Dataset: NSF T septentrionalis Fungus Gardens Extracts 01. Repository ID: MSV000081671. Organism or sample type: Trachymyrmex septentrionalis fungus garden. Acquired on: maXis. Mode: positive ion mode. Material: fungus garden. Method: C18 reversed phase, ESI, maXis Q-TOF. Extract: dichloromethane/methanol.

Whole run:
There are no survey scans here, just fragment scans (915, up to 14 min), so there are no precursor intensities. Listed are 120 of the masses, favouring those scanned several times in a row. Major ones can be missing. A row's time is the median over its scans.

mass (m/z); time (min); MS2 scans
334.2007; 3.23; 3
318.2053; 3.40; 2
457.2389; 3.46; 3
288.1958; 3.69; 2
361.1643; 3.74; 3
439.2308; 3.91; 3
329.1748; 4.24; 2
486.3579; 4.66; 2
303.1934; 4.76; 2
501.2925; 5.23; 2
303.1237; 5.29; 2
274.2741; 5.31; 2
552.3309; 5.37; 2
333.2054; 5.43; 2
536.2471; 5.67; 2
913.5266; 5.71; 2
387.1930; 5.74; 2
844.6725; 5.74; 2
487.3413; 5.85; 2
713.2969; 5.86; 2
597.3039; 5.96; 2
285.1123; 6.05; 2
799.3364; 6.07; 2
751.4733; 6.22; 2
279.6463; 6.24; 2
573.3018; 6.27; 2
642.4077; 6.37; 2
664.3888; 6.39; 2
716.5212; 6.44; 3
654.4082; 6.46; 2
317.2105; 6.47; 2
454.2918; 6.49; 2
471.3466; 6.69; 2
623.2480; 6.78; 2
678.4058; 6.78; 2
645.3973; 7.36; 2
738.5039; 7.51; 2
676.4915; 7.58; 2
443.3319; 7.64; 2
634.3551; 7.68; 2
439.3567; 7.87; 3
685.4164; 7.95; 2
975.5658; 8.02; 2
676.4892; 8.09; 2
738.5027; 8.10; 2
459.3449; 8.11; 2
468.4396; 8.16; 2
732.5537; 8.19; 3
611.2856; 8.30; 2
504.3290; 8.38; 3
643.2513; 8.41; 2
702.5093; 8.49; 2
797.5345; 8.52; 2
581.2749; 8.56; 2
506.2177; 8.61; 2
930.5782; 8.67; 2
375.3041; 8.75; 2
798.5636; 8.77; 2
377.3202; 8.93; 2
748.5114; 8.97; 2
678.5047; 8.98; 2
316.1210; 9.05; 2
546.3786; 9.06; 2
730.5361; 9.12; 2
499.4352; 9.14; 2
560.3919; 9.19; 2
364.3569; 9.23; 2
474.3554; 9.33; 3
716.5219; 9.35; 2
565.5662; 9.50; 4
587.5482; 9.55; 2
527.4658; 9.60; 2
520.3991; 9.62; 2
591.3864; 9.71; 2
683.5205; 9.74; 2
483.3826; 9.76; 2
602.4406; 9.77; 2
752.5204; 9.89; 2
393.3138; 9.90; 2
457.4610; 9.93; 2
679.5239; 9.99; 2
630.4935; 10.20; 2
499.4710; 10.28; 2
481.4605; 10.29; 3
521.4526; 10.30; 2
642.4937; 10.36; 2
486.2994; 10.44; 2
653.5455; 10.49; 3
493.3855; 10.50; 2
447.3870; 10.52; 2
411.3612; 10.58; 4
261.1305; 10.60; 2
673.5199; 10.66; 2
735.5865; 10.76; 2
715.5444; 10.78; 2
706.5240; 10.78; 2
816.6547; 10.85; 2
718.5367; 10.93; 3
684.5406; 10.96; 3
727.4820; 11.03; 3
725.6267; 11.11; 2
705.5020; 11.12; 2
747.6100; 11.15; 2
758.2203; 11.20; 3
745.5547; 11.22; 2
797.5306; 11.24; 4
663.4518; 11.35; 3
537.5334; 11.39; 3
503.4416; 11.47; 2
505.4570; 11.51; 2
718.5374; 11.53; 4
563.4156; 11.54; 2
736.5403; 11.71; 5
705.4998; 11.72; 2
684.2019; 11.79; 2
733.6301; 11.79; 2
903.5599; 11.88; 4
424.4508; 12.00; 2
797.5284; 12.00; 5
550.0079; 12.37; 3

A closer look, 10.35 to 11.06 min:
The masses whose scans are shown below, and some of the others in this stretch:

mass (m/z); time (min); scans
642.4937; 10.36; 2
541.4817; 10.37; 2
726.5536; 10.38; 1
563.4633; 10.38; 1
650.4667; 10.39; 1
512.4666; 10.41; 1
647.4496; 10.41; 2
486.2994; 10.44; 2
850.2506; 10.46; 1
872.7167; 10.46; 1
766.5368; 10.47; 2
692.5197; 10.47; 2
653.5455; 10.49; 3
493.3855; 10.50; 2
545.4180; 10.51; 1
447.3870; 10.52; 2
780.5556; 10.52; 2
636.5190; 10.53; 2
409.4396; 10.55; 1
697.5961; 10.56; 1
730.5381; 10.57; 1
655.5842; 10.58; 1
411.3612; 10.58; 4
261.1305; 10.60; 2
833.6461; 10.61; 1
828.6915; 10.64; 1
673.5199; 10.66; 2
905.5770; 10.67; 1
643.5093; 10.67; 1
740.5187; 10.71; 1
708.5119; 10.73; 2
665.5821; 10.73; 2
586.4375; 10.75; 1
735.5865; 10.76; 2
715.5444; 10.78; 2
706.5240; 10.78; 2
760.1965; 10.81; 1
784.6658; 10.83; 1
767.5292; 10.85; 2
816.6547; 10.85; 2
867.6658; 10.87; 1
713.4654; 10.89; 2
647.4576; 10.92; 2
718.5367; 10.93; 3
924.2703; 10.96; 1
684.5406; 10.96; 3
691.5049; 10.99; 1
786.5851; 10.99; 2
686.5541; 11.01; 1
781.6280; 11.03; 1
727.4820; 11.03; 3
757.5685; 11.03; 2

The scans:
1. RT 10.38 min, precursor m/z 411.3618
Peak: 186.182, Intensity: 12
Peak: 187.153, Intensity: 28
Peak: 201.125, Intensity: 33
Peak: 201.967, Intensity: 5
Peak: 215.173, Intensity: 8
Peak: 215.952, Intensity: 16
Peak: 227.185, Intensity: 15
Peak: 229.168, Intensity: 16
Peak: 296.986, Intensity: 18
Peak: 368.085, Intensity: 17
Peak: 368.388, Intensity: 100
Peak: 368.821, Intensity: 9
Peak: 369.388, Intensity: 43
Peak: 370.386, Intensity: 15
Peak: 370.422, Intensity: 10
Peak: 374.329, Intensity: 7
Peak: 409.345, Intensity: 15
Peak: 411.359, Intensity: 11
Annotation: Ion formula C29H47O+; adduct and structure open. A better scan would help confirm this. Much of the strong signal is not assigned to this ion.

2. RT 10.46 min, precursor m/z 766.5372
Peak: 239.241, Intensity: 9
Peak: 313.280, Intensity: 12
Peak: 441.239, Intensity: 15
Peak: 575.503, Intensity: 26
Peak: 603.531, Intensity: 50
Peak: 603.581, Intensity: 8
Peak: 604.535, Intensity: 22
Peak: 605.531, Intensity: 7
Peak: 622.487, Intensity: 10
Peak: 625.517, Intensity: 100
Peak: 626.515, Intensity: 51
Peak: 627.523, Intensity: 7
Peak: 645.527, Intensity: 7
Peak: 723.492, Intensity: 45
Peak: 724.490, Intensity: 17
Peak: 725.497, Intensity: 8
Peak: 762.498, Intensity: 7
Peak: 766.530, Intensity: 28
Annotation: Ion formula probably C43H77NO8P+. Confidence 0.81. Class: Glycerophospholipids.
Peak assignments:
441.239 C23H38O6P+
575.503 C37H67O4+
603.531 C39H71O4+
605.531 C42H69O2+
626.515 C40H68NO4+
724.490 C40H71NO8P+ (C3H6 lost)
766.530 C43H77NO8P+ precursor

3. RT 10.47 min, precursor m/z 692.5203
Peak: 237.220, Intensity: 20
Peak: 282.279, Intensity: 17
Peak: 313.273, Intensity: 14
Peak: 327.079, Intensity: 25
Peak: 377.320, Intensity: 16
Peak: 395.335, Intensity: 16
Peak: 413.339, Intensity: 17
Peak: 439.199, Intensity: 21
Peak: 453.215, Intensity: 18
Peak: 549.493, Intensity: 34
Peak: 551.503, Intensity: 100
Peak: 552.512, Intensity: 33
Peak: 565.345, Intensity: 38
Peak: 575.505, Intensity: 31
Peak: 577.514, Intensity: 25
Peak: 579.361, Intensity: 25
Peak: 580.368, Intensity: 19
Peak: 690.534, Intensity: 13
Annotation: phosphatidylethanolamine; PE 32:0; C37H74NO8P; [M+H]+.
Peak assignments:
237.220 C16H29O+
282.279 C18H36NO+
313.273 C19H37O3+
377.320 C28H41+
551.503 C35H67O4+

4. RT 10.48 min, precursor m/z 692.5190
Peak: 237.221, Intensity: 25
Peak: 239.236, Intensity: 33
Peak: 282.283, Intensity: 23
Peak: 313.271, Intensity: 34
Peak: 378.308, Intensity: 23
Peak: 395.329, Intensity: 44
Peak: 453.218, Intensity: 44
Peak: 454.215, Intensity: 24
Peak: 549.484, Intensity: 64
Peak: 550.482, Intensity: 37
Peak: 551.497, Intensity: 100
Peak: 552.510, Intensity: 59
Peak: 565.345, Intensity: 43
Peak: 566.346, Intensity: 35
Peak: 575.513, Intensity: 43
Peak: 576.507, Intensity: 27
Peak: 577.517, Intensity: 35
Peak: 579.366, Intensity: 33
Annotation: Ion formula probably C37H75NO8P+. A better scan would help confirm this.

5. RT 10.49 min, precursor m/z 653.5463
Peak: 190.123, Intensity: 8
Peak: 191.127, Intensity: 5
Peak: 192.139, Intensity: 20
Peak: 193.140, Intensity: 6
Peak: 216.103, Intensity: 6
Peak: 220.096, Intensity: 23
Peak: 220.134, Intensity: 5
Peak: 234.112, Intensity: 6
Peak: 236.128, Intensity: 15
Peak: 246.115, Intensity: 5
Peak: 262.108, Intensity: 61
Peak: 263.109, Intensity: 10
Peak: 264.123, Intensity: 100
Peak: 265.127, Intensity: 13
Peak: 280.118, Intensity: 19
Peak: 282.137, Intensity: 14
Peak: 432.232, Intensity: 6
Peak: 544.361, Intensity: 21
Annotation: Ion formula probably C38H73N2O6+. Another ion of the same compound would help confirm this. Confidence 0.61.
Peak assignments:
190.123 C12H16NO+
191.127 C9H19O4+
220.096 C12H14NO3+
234.112 C13H16NO3+
236.128 C13H18NO3+
262.108 C14H16NO4+
264.123 C14H18NO4+
280.118 C14H18NO5+

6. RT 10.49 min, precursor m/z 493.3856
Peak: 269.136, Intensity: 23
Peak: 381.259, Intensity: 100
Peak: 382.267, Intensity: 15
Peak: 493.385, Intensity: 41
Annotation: C28H54NaO5+; most likely C28H54O5 as [M+Na]+. No structure assigned. Confidence 0.81.
Ranked candidates for C28H54O5 [M+Na]+:
2-ethylhexyl 6-[6-(2-ethylhexoxy)-6-oxohexoxy]hexanoate, CCCCC(CC)COC(=O)CCCCCOCCCCCC(=O)OCC(CC)CCCC (0.21)
CCCCC(CC)COC(=O)CC(OCC(CC)CCCC)C(=O)OCC(CC)CCCC (in silico) (0.03)
other (0.76)
Peak assignments:
269.136 C12H22NaO5+
381.259 C20H38NaO5+
493.385 C28H54NaO5+ precursor

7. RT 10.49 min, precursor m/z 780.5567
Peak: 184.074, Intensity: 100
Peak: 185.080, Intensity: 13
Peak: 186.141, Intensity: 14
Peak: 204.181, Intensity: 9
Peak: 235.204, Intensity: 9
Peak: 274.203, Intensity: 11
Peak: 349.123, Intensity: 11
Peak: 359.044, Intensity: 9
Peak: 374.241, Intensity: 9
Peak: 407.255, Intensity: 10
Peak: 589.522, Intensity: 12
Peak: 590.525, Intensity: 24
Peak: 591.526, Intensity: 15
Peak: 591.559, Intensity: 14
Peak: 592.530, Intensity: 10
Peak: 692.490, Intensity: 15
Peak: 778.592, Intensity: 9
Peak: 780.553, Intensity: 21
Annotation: Fragments are those of a phosphatidylcholine. Mass fits PC 36:5, C44H78NO8P, as [M+H]+. Sum composition; the individual chains are not resolved.
Peak assignments:
184.074 C5H15NO4P+
407.255 C20H40O6P+
589.522 C41H67NO+•
590.525 C34H73NO4P+
592.530 C37H70NO4+
692.490 C44H69O4P+•
780.553 C44H79NO8P+ precursor

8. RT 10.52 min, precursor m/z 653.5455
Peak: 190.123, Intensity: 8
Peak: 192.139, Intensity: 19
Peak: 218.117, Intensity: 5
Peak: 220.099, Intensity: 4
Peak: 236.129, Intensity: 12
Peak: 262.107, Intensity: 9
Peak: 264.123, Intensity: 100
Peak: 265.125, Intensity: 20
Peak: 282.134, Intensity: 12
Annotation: Ion formula probably C38H73N2O6+. Another ion of the same compound would help confirm this. Confidence 0.75.
Peak assignments:
190.123 C12H16NO+
218.117 C13H16NO2+
262.107 C14H16NO4+
264.123 C14H18NO4+
282.134 C14H20NO5+

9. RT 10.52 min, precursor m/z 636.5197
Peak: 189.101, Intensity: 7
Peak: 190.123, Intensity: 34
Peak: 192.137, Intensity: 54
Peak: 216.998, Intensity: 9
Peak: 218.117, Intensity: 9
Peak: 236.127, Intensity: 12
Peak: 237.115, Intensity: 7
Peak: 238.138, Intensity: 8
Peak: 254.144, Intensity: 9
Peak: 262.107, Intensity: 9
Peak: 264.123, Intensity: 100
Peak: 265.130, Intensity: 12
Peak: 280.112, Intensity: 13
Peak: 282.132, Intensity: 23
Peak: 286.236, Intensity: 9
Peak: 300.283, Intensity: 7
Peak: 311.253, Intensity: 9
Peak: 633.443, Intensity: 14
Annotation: Ion formula probably C38H70NO6+. Confidence 0.80.
Peak assignments:
190.123 C12H16NO+
218.117 C13H16NO2+
236.127 C13H18NO3+
262.107 C14H16NO4+
264.123 C14H18NO4+
265.130 C14H19NO4+•
286.236 C16H32NO3+

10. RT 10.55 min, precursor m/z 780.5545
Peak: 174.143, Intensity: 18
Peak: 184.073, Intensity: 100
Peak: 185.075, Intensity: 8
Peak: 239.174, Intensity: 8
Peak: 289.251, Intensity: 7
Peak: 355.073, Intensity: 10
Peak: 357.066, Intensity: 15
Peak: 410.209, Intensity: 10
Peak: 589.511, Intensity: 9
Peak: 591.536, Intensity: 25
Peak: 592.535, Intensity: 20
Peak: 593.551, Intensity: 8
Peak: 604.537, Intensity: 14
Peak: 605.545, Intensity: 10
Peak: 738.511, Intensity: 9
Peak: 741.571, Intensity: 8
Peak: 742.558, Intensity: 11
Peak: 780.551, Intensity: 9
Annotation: Fragments are those of a phosphatidylcholine. Mass fits PC 36:5, C44H78NO8P, as [M+H]+.
Peak assignments:
184.073 C5H15NO4P+
289.251 C20H33O+
591.536 C38H71O4+
593.551 C38H73O4+
780.551 C44H79NO8P+ precursor

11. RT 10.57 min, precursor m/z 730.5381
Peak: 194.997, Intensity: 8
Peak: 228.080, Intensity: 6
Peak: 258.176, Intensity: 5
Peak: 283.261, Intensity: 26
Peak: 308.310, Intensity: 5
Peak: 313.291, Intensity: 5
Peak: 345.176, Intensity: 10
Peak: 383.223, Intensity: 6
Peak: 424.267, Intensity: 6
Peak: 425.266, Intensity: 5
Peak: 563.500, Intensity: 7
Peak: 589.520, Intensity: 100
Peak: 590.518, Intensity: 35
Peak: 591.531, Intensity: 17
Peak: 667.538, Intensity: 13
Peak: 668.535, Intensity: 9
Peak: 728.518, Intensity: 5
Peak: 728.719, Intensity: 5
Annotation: PE 35:2, C40H76NO8P, [M+H]+; phosphatidylethanolamine by its class-specific fragments. Sum composition; the individual chains are not resolved.
Peak assignments:
228.080 C17H10N+
425.266 C20H42O7P+
563.500 C36H67O4+
589.520 C38H69O4+

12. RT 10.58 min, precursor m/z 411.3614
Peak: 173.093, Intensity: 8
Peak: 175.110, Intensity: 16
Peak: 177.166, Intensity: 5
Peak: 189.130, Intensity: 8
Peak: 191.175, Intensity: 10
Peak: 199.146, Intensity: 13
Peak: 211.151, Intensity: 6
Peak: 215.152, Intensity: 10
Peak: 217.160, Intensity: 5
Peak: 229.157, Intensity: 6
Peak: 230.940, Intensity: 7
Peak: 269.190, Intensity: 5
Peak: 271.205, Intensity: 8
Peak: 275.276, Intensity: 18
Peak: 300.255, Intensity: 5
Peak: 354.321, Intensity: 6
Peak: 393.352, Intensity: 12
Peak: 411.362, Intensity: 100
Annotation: Ion formula probably C29H47O+.

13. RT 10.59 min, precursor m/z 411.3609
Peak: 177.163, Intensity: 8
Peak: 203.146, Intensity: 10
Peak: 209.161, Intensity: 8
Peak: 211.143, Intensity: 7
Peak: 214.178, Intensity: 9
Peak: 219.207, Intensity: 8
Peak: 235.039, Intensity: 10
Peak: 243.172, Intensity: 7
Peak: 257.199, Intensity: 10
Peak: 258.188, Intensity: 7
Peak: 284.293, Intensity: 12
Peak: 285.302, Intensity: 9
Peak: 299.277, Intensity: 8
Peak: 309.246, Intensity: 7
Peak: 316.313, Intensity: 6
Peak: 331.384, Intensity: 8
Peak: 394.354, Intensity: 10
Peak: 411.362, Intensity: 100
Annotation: Ion formula probably C29H47O+. A better scan would help confirm this.

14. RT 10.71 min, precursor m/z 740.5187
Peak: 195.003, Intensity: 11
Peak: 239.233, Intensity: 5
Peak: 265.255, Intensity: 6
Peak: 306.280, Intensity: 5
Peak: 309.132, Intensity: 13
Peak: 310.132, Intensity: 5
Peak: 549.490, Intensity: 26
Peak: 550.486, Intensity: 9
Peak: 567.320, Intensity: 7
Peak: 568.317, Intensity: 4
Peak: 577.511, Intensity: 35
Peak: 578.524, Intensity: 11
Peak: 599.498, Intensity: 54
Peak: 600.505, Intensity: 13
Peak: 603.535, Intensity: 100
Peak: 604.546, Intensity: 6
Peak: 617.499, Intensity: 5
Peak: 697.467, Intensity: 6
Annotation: phosphatidylethanolamine; PE 36:4; C41H74NO8P; [M+H]+. Sum composition; the individual chains are not resolved.
Peak assignments:
306.280 C20H36NO+
603.535 C39H71O4+

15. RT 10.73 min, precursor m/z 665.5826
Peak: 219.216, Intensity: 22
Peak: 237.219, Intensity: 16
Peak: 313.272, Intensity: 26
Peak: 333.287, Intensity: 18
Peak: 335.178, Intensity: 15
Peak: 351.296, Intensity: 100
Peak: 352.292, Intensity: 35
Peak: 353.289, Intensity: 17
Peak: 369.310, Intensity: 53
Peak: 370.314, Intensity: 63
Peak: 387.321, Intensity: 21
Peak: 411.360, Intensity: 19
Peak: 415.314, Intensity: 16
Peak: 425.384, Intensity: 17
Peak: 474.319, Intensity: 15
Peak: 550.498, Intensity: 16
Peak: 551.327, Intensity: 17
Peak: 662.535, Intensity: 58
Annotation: Ion formula probably C40H77N2O5+.

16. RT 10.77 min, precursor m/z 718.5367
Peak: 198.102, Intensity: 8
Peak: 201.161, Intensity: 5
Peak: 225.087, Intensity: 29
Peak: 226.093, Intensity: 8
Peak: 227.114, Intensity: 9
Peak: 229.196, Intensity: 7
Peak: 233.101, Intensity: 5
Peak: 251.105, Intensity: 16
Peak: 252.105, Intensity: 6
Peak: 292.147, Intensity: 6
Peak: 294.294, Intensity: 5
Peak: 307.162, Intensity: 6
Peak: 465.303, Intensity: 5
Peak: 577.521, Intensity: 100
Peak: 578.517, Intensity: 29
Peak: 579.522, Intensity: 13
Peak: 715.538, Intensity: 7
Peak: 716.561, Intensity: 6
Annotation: Level 3: PE 34:1 | C39H76NO8P | [M+H]+.
Peak assignments:
229.196 C17H25+
251.105 C10H20O5P+
577.521 C37H69O4+

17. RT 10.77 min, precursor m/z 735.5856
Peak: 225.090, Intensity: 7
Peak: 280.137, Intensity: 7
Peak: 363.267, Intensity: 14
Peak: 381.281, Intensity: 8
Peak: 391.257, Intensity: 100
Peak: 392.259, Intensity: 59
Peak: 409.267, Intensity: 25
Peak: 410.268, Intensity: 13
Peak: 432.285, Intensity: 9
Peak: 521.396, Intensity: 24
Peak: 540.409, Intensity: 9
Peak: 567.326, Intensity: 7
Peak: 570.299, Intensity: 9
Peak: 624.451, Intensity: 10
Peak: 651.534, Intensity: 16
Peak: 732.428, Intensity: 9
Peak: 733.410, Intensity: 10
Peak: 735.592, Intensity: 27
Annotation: Ion formula probably C43H79N2O7+. Confidence 0.59.
Peak assignments:
225.090 C15H13O2+
363.267 C26H35O+
392.259 C26H34NO2+
521.396 C30H53N2O5+
735.592 C43H79N2O7+ precursor

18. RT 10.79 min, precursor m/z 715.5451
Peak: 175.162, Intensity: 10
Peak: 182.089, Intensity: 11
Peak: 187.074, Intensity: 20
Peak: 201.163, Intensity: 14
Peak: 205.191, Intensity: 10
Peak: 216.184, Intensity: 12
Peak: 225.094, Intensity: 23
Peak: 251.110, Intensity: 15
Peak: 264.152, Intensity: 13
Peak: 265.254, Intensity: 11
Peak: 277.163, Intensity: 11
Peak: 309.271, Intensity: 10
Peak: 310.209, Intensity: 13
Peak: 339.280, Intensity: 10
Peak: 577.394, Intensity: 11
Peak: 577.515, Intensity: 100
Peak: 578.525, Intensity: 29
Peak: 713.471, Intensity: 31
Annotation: Ion formula probably C40H71N6O5+. The call may need more than this one scan. Confidence 0.54.
Peak assignments:
187.074 C10H9N3O+•
201.163 C15H21+
205.191 C10H25N2O2+
251.110 C6H15N6O5+
310.209 C11H28N5O5+
339.280 C23H35N2+
577.515 C33H65N6O2+
578.525 C35H68N3O3+

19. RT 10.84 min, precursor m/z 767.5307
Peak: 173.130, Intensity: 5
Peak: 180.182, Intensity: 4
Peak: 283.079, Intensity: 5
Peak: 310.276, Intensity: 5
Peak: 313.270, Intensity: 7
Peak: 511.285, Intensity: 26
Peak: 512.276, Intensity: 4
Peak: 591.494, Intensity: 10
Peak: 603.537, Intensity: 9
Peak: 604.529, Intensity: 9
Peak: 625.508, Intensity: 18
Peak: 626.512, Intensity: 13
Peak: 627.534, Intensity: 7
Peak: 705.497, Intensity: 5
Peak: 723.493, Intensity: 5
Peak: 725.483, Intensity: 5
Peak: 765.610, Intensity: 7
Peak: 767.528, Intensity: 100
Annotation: Ion formula probably C41H76NaO11+. Another ion of the same compound would help confirm this. Confidence 0.57.
Peak assignments:
283.079 C11H16NaO7+
511.285 C25H44NaO9+
591.494 C35H68NaO5+
627.534 C39H72NaO4+
725.483 C38H70NaO11+ (C3H6 lost)
767.528 C41H76NaO11+ precursor

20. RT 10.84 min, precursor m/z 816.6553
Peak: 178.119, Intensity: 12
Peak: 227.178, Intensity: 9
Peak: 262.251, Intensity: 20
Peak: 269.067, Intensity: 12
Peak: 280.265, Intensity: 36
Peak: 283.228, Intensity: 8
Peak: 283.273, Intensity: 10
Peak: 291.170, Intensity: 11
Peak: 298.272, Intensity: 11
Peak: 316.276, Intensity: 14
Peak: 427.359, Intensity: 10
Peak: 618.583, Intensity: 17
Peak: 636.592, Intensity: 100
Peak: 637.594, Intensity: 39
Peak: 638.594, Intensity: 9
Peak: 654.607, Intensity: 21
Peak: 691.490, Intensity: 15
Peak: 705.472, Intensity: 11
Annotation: C46H90NO10+; most likely C46H89NO10 as [M+H]+. No structure assigned. Confidence 0.93.
Peak assignments:
269.067 C12H13O7+
316.276 C22H36O+•
618.583 C40H76NO3+
636.592 C40H78NO4+

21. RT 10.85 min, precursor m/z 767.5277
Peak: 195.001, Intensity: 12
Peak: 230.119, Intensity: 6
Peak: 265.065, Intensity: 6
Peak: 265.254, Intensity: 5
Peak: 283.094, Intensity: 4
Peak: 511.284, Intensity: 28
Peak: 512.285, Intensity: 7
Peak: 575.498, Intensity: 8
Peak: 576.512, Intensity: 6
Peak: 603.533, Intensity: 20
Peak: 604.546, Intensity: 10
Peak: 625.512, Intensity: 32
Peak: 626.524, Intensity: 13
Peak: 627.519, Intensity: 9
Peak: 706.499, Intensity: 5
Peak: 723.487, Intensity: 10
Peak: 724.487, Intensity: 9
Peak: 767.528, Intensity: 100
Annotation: Ion formula probably C41H76NaO11+. Another ion of the same compound would help confirm this.

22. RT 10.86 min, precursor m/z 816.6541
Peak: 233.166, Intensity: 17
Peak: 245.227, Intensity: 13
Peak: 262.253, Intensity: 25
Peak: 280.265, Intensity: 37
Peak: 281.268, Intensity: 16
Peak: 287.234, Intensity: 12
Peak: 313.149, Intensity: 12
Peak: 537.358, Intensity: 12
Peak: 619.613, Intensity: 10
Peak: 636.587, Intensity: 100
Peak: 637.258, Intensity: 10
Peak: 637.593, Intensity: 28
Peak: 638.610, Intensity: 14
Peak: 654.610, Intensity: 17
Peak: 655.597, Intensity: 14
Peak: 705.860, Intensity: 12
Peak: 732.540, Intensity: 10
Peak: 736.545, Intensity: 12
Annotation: Ion formula probably C46H90NO10+.

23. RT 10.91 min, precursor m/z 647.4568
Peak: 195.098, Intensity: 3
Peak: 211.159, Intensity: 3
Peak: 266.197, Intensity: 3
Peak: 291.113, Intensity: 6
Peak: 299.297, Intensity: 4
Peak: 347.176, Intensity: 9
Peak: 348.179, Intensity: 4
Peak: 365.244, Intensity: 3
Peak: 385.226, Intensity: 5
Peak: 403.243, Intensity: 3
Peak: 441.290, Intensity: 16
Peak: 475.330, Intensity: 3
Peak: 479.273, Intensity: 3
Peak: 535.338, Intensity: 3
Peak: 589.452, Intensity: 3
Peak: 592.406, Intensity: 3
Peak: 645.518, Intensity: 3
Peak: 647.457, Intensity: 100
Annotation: Ion formula C42H64O3P+; adduct and structure open. A better scan would help confirm this.

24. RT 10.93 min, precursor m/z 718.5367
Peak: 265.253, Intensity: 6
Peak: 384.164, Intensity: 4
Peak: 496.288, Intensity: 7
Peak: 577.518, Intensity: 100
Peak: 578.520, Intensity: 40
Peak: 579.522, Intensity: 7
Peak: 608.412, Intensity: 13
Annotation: Fragments are those of a phosphatidylethanolamine. Mass fits PE 34:1, C39H76NO8P, as [M+H]+. Only the total of carbons and double bonds is known.
Peak assignments:
265.253 C18H33O+
577.518 C37H69O4+

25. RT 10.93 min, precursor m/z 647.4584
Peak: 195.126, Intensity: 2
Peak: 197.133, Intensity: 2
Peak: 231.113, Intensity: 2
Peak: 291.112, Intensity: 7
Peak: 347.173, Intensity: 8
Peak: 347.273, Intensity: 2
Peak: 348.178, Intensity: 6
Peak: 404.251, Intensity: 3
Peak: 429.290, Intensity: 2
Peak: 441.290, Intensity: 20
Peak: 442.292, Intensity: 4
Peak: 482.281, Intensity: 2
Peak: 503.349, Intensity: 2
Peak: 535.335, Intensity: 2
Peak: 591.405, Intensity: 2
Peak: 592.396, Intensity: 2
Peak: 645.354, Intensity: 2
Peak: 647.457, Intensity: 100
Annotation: Ion formula C42H64O3P+; adduct and structure open. A better scan would help confirm this.

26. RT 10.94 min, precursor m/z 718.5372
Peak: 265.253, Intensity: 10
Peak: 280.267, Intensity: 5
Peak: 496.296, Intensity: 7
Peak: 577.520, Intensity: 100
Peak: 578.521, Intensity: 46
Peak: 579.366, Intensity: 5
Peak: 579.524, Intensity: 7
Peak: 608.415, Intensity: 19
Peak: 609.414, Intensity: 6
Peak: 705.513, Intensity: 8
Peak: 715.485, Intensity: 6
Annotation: Lipid: PE 34:1 (C39H76NO8P, [M+H]+). Sum composition; the individual chains are not resolved.
Peak assignments:
265.253 C18H33O+
577.520 C37H69O4+

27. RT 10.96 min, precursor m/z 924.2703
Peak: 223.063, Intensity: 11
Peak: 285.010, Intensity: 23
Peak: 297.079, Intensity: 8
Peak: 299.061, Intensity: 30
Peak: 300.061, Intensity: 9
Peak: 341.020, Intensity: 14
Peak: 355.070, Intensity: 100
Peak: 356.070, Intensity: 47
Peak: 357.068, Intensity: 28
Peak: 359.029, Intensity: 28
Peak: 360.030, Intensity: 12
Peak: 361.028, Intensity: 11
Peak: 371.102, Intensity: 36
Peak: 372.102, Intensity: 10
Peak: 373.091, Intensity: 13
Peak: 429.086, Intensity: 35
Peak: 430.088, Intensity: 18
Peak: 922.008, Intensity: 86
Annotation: Reads as siloxane background ion. Confidence 0.95.

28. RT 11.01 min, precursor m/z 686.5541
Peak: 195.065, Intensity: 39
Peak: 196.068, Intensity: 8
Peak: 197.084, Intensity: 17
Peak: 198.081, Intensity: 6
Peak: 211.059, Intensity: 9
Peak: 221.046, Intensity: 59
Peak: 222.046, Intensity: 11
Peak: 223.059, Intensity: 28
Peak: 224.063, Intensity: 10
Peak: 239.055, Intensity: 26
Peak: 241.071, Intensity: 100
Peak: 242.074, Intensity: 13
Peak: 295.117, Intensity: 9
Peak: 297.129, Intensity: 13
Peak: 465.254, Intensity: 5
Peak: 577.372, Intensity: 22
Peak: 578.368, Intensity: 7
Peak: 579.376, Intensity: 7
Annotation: Ion formula probably C39H76NO8+. A better scan would help confirm this. Confidence 0.77.
Peak assignments:
195.065 C10H11O4+
211.059 C10H11O5+
223.059 C11H11O5+
239.055 C11H11O6+
241.071 C11H13O6+
295.117 C15H19O6+

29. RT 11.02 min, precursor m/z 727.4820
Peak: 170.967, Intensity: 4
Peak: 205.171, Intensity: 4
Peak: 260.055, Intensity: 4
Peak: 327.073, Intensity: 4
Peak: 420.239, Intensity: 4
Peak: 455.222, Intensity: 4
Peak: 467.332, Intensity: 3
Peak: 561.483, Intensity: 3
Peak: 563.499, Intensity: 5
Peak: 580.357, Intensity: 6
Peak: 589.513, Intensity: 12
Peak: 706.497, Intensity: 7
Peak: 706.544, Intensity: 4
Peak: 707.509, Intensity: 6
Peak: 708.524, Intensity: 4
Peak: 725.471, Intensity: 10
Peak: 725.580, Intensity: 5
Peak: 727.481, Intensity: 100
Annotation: Ion formula probably C45H69NaO4P+. Another ion of the same compound would help confirm this.

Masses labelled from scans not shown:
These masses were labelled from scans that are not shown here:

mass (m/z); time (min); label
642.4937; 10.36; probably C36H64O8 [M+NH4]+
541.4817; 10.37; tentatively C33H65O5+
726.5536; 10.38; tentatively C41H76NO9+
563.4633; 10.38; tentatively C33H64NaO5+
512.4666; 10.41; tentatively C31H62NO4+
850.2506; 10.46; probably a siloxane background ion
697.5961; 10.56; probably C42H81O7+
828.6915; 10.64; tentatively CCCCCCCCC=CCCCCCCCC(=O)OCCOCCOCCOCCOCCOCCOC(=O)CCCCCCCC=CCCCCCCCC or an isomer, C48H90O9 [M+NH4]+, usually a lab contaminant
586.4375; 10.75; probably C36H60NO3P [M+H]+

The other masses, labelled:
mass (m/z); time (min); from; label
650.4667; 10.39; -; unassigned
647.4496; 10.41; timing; probably [M+Na]+ of the molecule that gives 642.4937 (C36H64O8)
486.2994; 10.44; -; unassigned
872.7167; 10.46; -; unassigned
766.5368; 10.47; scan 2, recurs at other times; tentatively C43H77NO8P+ (perhaps background, or a peak's tail)
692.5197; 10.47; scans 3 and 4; PE 32:0, C37H74NO8P [M+H]+
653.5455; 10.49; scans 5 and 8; tentatively C38H73N2O6+
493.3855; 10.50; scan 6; probably C28H54O5 [M+Na]+
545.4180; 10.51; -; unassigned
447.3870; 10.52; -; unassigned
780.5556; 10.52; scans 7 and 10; PC 36:5, C44H78NO8P [M+H]+
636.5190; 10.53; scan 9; tentatively C38H70NO6+
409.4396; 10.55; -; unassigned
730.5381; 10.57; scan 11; PE 35:2, C40H76NO8P [M+H]+
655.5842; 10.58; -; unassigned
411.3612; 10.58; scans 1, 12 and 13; probably C29H47O+ (the spectrum may be mixed)
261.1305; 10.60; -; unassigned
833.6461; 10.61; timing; probably [M+Na]+ of the molecule that gives 828.6915 (C48H90O9), usually a lab contaminant
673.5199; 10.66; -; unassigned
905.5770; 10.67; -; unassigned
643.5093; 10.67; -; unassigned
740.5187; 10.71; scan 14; PE 36:4, C41H74NO8P [M+H]+
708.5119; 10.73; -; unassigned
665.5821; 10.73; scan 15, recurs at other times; tentatively C40H77N2O5+ (perhaps background, or a peak's tail)
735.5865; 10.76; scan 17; tentatively C43H79N2O7+
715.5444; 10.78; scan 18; tentatively C40H71N6O5+
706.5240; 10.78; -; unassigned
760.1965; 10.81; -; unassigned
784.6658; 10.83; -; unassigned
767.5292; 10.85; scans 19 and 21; tentatively C41H76NaO11+
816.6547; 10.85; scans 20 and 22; probably C46H89NO10 [M+H]+
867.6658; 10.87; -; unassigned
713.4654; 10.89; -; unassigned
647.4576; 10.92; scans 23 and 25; probably C42H64O3P+
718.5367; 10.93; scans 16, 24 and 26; PE 34:1, C39H76NO8P [M+H]+
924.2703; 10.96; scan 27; probably a siloxane background ion
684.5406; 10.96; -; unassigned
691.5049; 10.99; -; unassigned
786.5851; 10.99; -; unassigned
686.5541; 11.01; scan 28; tentatively C39H76NO8+
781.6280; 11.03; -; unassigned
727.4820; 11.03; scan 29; tentatively C45H69NaO4P+
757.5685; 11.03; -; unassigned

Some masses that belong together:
- At 10.36 min, 2 masses probably come from one molecule, C36H64O8: 642.4937 [M+NH4]+ and 647.4496 [M+Na]+.
- At 10.64 min, 2 masses probably come from one molecule, tentatively CCCCCCCCC=CCCCCCCCC(=O)OCCOCCOCCOCCOCCOCCOC(=O)CCCCCCCC=CCCCCCCCC or an isomer (C48H90O9), usually a lab contaminant: 828.6915 [M+NH4]+ and 833.6461 [M+Na]+.